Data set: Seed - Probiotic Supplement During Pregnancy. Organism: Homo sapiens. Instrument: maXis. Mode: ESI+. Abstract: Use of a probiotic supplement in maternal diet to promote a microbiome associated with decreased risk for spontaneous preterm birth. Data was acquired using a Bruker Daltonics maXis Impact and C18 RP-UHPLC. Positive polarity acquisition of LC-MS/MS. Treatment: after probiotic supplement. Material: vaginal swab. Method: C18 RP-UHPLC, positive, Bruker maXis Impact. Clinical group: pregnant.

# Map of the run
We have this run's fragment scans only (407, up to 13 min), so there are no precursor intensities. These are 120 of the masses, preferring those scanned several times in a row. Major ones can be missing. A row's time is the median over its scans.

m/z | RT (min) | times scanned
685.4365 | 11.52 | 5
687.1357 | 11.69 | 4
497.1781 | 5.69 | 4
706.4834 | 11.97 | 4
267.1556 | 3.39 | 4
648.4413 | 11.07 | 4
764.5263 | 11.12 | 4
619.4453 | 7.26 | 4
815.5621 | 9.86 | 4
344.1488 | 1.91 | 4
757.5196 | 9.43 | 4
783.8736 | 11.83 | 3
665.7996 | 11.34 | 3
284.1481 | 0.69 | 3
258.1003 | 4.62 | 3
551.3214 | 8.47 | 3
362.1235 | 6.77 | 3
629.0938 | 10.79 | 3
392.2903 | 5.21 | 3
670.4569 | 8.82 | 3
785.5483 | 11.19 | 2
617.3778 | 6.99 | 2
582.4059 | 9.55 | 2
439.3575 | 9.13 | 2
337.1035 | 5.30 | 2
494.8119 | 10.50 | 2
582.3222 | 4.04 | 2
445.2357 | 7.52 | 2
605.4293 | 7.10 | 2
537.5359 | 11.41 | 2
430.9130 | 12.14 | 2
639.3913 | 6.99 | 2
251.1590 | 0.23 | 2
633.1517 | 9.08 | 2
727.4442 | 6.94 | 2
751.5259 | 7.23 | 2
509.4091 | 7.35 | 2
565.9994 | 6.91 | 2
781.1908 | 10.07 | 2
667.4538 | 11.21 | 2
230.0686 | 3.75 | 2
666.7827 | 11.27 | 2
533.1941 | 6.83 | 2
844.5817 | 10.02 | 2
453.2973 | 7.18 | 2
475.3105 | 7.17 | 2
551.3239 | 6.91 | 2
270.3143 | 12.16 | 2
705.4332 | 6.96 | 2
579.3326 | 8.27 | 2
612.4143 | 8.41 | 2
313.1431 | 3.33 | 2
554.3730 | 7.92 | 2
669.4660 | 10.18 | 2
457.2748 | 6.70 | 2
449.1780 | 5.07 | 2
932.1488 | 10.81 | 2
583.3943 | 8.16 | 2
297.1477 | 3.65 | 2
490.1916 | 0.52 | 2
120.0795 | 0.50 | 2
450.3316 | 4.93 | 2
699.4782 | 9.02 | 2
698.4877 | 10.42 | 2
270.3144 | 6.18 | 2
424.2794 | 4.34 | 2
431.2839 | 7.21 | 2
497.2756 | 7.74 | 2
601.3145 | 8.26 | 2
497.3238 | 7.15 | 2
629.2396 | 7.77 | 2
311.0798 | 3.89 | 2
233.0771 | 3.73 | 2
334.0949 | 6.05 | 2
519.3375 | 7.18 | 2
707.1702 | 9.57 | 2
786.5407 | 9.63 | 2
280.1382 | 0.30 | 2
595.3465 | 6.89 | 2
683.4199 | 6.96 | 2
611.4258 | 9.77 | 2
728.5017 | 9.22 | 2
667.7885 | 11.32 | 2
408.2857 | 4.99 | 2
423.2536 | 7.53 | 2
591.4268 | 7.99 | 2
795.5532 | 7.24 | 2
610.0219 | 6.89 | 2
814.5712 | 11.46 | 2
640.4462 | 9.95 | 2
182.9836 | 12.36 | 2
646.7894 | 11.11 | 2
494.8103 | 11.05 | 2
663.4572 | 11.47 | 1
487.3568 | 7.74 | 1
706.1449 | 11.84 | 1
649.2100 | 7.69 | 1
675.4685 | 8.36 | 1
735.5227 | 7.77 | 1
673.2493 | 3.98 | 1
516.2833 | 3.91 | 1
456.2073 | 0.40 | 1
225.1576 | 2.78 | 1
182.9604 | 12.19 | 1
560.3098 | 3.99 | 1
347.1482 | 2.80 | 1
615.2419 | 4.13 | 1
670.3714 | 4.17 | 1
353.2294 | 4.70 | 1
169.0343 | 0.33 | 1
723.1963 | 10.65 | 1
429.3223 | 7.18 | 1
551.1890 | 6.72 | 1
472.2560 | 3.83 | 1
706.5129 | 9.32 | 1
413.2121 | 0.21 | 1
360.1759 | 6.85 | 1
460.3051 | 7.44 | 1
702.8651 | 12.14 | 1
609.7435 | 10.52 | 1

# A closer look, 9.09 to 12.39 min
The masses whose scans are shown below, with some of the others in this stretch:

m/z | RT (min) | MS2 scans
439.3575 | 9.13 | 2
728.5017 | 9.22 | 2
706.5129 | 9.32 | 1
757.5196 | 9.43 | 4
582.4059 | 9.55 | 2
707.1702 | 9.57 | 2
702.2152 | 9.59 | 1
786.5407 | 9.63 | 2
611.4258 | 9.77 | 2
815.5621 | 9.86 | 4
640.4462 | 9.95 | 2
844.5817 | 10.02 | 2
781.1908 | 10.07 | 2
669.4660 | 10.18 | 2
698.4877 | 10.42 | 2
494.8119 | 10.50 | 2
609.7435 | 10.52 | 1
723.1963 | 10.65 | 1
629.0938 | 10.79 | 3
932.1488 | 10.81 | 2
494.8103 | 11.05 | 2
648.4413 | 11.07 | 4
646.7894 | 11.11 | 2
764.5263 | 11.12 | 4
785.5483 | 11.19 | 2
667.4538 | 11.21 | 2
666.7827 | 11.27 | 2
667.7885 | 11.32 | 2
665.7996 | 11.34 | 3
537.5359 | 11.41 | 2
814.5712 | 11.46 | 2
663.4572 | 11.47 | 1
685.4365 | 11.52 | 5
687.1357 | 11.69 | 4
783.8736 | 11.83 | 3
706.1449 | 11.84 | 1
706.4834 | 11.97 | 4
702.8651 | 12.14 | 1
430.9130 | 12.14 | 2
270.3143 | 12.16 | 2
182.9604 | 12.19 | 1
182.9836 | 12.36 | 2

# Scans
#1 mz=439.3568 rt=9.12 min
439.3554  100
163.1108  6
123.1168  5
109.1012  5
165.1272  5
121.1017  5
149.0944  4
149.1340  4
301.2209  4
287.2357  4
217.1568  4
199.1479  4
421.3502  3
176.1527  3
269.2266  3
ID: C30H47O2+; most likely C30H46O2 as [M+H]+. No structure assigned.
Peak assignments: 439.3554 precursor; 421.3502 C30H45O+; 287.2357 C20H31O+; 269.2266 C20H29+; 217.1568 C15H21O+; 199.1479 C15H19+; 165.1272 C11H17O+; 163.1108 C11H15O+; 149.1340 C11H17+; 123.1168 C9H15+; 121.1017 C9H13+; 109.1012 C8H13+
Candidates for C30H46O2 [M+H]+, with the chance of each: 0.06 Olean-12-ene-3,11-dione, CC1(C)CCC2(C)CCC3(C)C(=CC(=O)C4C5(C)CCC(=O)C(C)(C)C5CCC43C)C2C1; 0.05 CC1(C)CCC2(C)C(=O)C=C3C(C)(CCC4C3(C)CCC3C(C)(C)C(=O)CCC34C)C2C1; 0.03 CC1=CCC2(C)CCC3(C)C(=CC(=O)C4C5(C)CCC(O)C(C)(C)C5CCC43C)C2C1C; 0.86 other

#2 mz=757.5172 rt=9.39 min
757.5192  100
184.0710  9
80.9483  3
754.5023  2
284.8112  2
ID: Tentatively the lipid PS O-34:5 (C40H70NO9P, [M+NH4]+).

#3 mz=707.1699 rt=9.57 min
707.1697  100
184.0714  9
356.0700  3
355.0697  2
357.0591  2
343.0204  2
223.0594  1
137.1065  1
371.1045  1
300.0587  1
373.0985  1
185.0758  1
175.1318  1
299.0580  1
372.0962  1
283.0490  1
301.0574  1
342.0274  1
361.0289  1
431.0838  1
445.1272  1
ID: Reads as siloxane background ion. This scan alone may not settle the call.

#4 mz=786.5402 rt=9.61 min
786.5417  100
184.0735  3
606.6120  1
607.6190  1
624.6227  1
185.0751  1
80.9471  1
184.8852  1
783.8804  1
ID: Tentative composition C44H78NNaO7P+. Another ion of the same compound would help confirm this.

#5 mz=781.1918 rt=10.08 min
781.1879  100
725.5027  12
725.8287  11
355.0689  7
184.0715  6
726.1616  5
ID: Reads as siloxane background ion. This scan alone may not settle the call.

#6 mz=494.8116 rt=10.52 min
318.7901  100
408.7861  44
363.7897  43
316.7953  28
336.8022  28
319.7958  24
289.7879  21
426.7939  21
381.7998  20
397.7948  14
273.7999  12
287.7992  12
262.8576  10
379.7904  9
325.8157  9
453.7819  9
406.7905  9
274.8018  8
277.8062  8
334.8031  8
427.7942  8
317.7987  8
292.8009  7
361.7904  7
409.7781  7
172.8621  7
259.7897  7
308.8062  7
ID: Reads as inorganic or metal-containing ion.

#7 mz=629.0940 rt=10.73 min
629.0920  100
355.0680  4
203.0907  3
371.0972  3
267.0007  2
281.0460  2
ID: Reads as siloxane background ion. This scan alone may not settle the call.

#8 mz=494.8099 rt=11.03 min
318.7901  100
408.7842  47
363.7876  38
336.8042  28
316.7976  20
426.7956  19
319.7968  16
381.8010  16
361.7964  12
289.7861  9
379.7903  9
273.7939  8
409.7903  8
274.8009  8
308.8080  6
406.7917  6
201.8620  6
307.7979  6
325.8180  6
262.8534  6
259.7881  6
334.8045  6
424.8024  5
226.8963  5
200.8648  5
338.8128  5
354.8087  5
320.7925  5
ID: Reads as inorganic or metal-containing ion.

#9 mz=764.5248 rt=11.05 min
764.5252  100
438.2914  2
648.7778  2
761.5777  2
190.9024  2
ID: Tentative composition C43H75NO8P+. This scan alone may not settle the call.

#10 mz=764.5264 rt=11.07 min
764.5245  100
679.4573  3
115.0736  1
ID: Tentative composition C43H75NO8P+.

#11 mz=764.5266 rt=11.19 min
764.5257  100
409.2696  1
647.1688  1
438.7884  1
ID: Tentative composition C43H75NO8P+. This scan alone may not settle the call.

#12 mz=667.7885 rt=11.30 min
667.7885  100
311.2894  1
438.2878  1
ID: Reads as inorganic or metal-containing ion. This scan alone may not settle the call.

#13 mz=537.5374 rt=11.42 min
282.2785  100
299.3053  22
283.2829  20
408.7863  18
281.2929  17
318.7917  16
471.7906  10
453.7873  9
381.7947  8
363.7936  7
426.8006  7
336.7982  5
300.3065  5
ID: [M+H]+ of C34H68N2O2; a weak lead is N-[2-(hexadecanoylamino)ethyl]hexadecanamide, CCCCCCCCCCCCCCCC(=O)NCCNC(=O)CCCCCCCCCCCCCCC or something close to it. Likely class: Fatty Acyls.
Peak assignments: 299.3053 C18H39N2O+; 282.2785 C18H36NO+; 281.2929 C18H37N2+

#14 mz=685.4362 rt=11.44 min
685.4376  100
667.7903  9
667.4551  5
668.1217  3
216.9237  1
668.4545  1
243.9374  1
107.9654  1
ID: Tentative composition C42H63NaO4P+. Another ion of the same compound would help confirm this.

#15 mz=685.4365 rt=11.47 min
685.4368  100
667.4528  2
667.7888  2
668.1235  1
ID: Tentative composition C42H63NaO4P+. Another ion of the same compound would help confirm this.

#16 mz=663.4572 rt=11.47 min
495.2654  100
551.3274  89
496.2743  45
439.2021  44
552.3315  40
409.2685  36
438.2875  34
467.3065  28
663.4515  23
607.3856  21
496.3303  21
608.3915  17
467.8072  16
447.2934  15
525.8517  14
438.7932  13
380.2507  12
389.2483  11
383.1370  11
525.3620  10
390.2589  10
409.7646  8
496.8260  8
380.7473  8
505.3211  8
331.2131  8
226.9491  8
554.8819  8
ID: [M+H]+ of C42H63O4P; best candidate, uncertain: Tris(2,4-di-tert-butylphenyl)phosphate, CC(C)(C)c1ccc(OP(=O)(Oc2ccc(C(C)(C)C)cc2C(C)(C)C)Oc2ccc(C(C)(C)C)cc2C(C)(C)C)c(C(C)(C)C)c1.
Peak assignments: 663.4515 precursor; 607.3856 C38H56O4P+; 551.3274 C34H48O4P+; 495.2654 C30H40O4P+; 439.2021 C26H32O4P+; 383.1370 C22H24O4P+
Candidates for C42H63O4P [M+H]+, with the chance of each: 0.55 Tris(2,4-di-tert-butylphenyl)phosphate, CC(C)(C)c1ccc(OP(=O)(Oc2ccc(C(C)(C)C)cc2C(C)(C)C)Oc2ccc(C(C)(C)C)cc2C(C)(C)C)c(C(C)(C)C)c1; 0.06 tris(2,6-ditert-butylphenyl) phosphate, CC(C)(C)c1cccc(C(C)(C)C)c1OP(=O)(Oc1c(C(C)(C)C)cccc1C(C)(C)C)Oc1c(C(C)(C)C)cccc1C(C)(C)C; 0.05 tris(3,4-ditert-butylphenyl) phosphate, CC(C)(C)c1ccc(OP(=O)(Oc2ccc(C(C)(C)C)c(C(C)(C)C)c2)Oc2ccc(C(C)(C)C)c(C(C)(C)C)c2)cc1C(C)(C)C; 0.05 tris(3,5-ditert-butylphenyl) phosphate, CC(C)(C)c1cc(OP(=O)(Oc2cc(C(C)(C)C)cc(C(C)(C)C)c2)Oc2cc(C(C)(C)C)cc(C(C)(C)C)c2)cc(C(C)(C)C)c1; 0.29 other

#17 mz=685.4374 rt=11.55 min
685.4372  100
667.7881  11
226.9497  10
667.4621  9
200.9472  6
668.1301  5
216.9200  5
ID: Appears at about the same time as scan 16, and together they fit one molecule, C42H63O4P, as [M+H]+ there and [M+Na]+ here. So this ion is probably C42H63NaO4P+.

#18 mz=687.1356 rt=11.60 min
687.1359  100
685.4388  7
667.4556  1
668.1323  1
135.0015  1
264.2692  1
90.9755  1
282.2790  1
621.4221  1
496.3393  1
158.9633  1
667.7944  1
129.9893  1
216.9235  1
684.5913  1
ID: Reads as inorganic or metal-containing ion. This scan alone may not settle the call.

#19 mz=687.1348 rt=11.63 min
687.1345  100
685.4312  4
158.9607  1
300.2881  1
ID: Reads as inorganic or metal-containing ion. This scan alone may not settle the call.

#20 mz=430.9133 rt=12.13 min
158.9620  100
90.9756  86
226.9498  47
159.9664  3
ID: Reads as salt cluster ion.

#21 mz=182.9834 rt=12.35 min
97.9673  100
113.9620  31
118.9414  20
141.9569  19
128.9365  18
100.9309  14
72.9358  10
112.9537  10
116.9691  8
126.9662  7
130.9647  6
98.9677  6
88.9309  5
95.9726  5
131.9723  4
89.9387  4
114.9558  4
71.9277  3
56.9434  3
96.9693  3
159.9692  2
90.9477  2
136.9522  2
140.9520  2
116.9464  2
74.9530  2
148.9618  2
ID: Reads as inorganic or metal-containing ion.

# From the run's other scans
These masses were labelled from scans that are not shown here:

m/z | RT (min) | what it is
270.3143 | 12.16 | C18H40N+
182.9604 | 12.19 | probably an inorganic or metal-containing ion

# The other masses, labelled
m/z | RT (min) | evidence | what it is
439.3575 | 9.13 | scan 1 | probably C30H46O2 [M+H]+
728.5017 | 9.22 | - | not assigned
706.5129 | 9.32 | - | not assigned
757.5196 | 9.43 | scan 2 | tentatively PS O-34:5, C40H70NO9P [M+NH4]+
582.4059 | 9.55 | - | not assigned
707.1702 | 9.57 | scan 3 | probably a siloxane background ion
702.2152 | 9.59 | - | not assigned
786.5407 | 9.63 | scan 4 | tentatively C44H78NNaO7P+
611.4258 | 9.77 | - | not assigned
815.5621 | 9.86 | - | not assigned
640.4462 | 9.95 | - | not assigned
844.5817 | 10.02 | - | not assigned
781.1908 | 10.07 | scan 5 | probably a siloxane background ion
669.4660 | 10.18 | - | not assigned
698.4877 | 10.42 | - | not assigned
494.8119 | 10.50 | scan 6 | probably an inorganic or metal-containing ion
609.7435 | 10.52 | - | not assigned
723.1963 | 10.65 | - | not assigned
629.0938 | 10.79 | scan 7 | probably a siloxane background ion
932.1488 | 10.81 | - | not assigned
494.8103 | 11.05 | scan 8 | probably an inorganic or metal-containing ion
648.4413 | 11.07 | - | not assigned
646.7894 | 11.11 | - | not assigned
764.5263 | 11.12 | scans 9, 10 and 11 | tentatively C43H75NO8P+
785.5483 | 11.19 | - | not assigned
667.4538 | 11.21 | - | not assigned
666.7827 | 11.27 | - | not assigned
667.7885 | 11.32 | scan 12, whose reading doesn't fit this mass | not assigned
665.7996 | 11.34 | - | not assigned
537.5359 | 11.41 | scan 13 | tentatively N-[2-(hexadecanoylamino)ethyl]hexadecanamide or an isomer, C34H68N2O2 [M+H]+, usually a lab contaminant
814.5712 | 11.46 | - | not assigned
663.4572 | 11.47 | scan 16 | tentatively Tris(2,4-di-tert-butylphenyl)phosphate, C42H63O4P [M+H]+, usually a lab contaminant
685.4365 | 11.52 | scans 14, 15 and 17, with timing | probably [M+Na]+ of the molecule that gives 663.4572 (tentatively Tris(2,4-di-tert-butylphenyl)phosphate), usually a lab contaminant
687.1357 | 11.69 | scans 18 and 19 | probably an inorganic or metal-containing ion
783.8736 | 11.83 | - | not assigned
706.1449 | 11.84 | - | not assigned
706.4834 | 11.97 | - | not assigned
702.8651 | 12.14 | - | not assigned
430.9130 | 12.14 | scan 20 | probably a salt cluster ion
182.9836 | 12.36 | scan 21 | probably an inorganic or metal-containing ion

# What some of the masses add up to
- At 11.47 min, 2 masses probably come from one molecule, tentatively Tris(2,4-di-tert-butylphenyl)phosphate (C42H63O4P), usually a lab contaminant: 663.4572 [M+H]+ and 685.4365 [M+Na]+.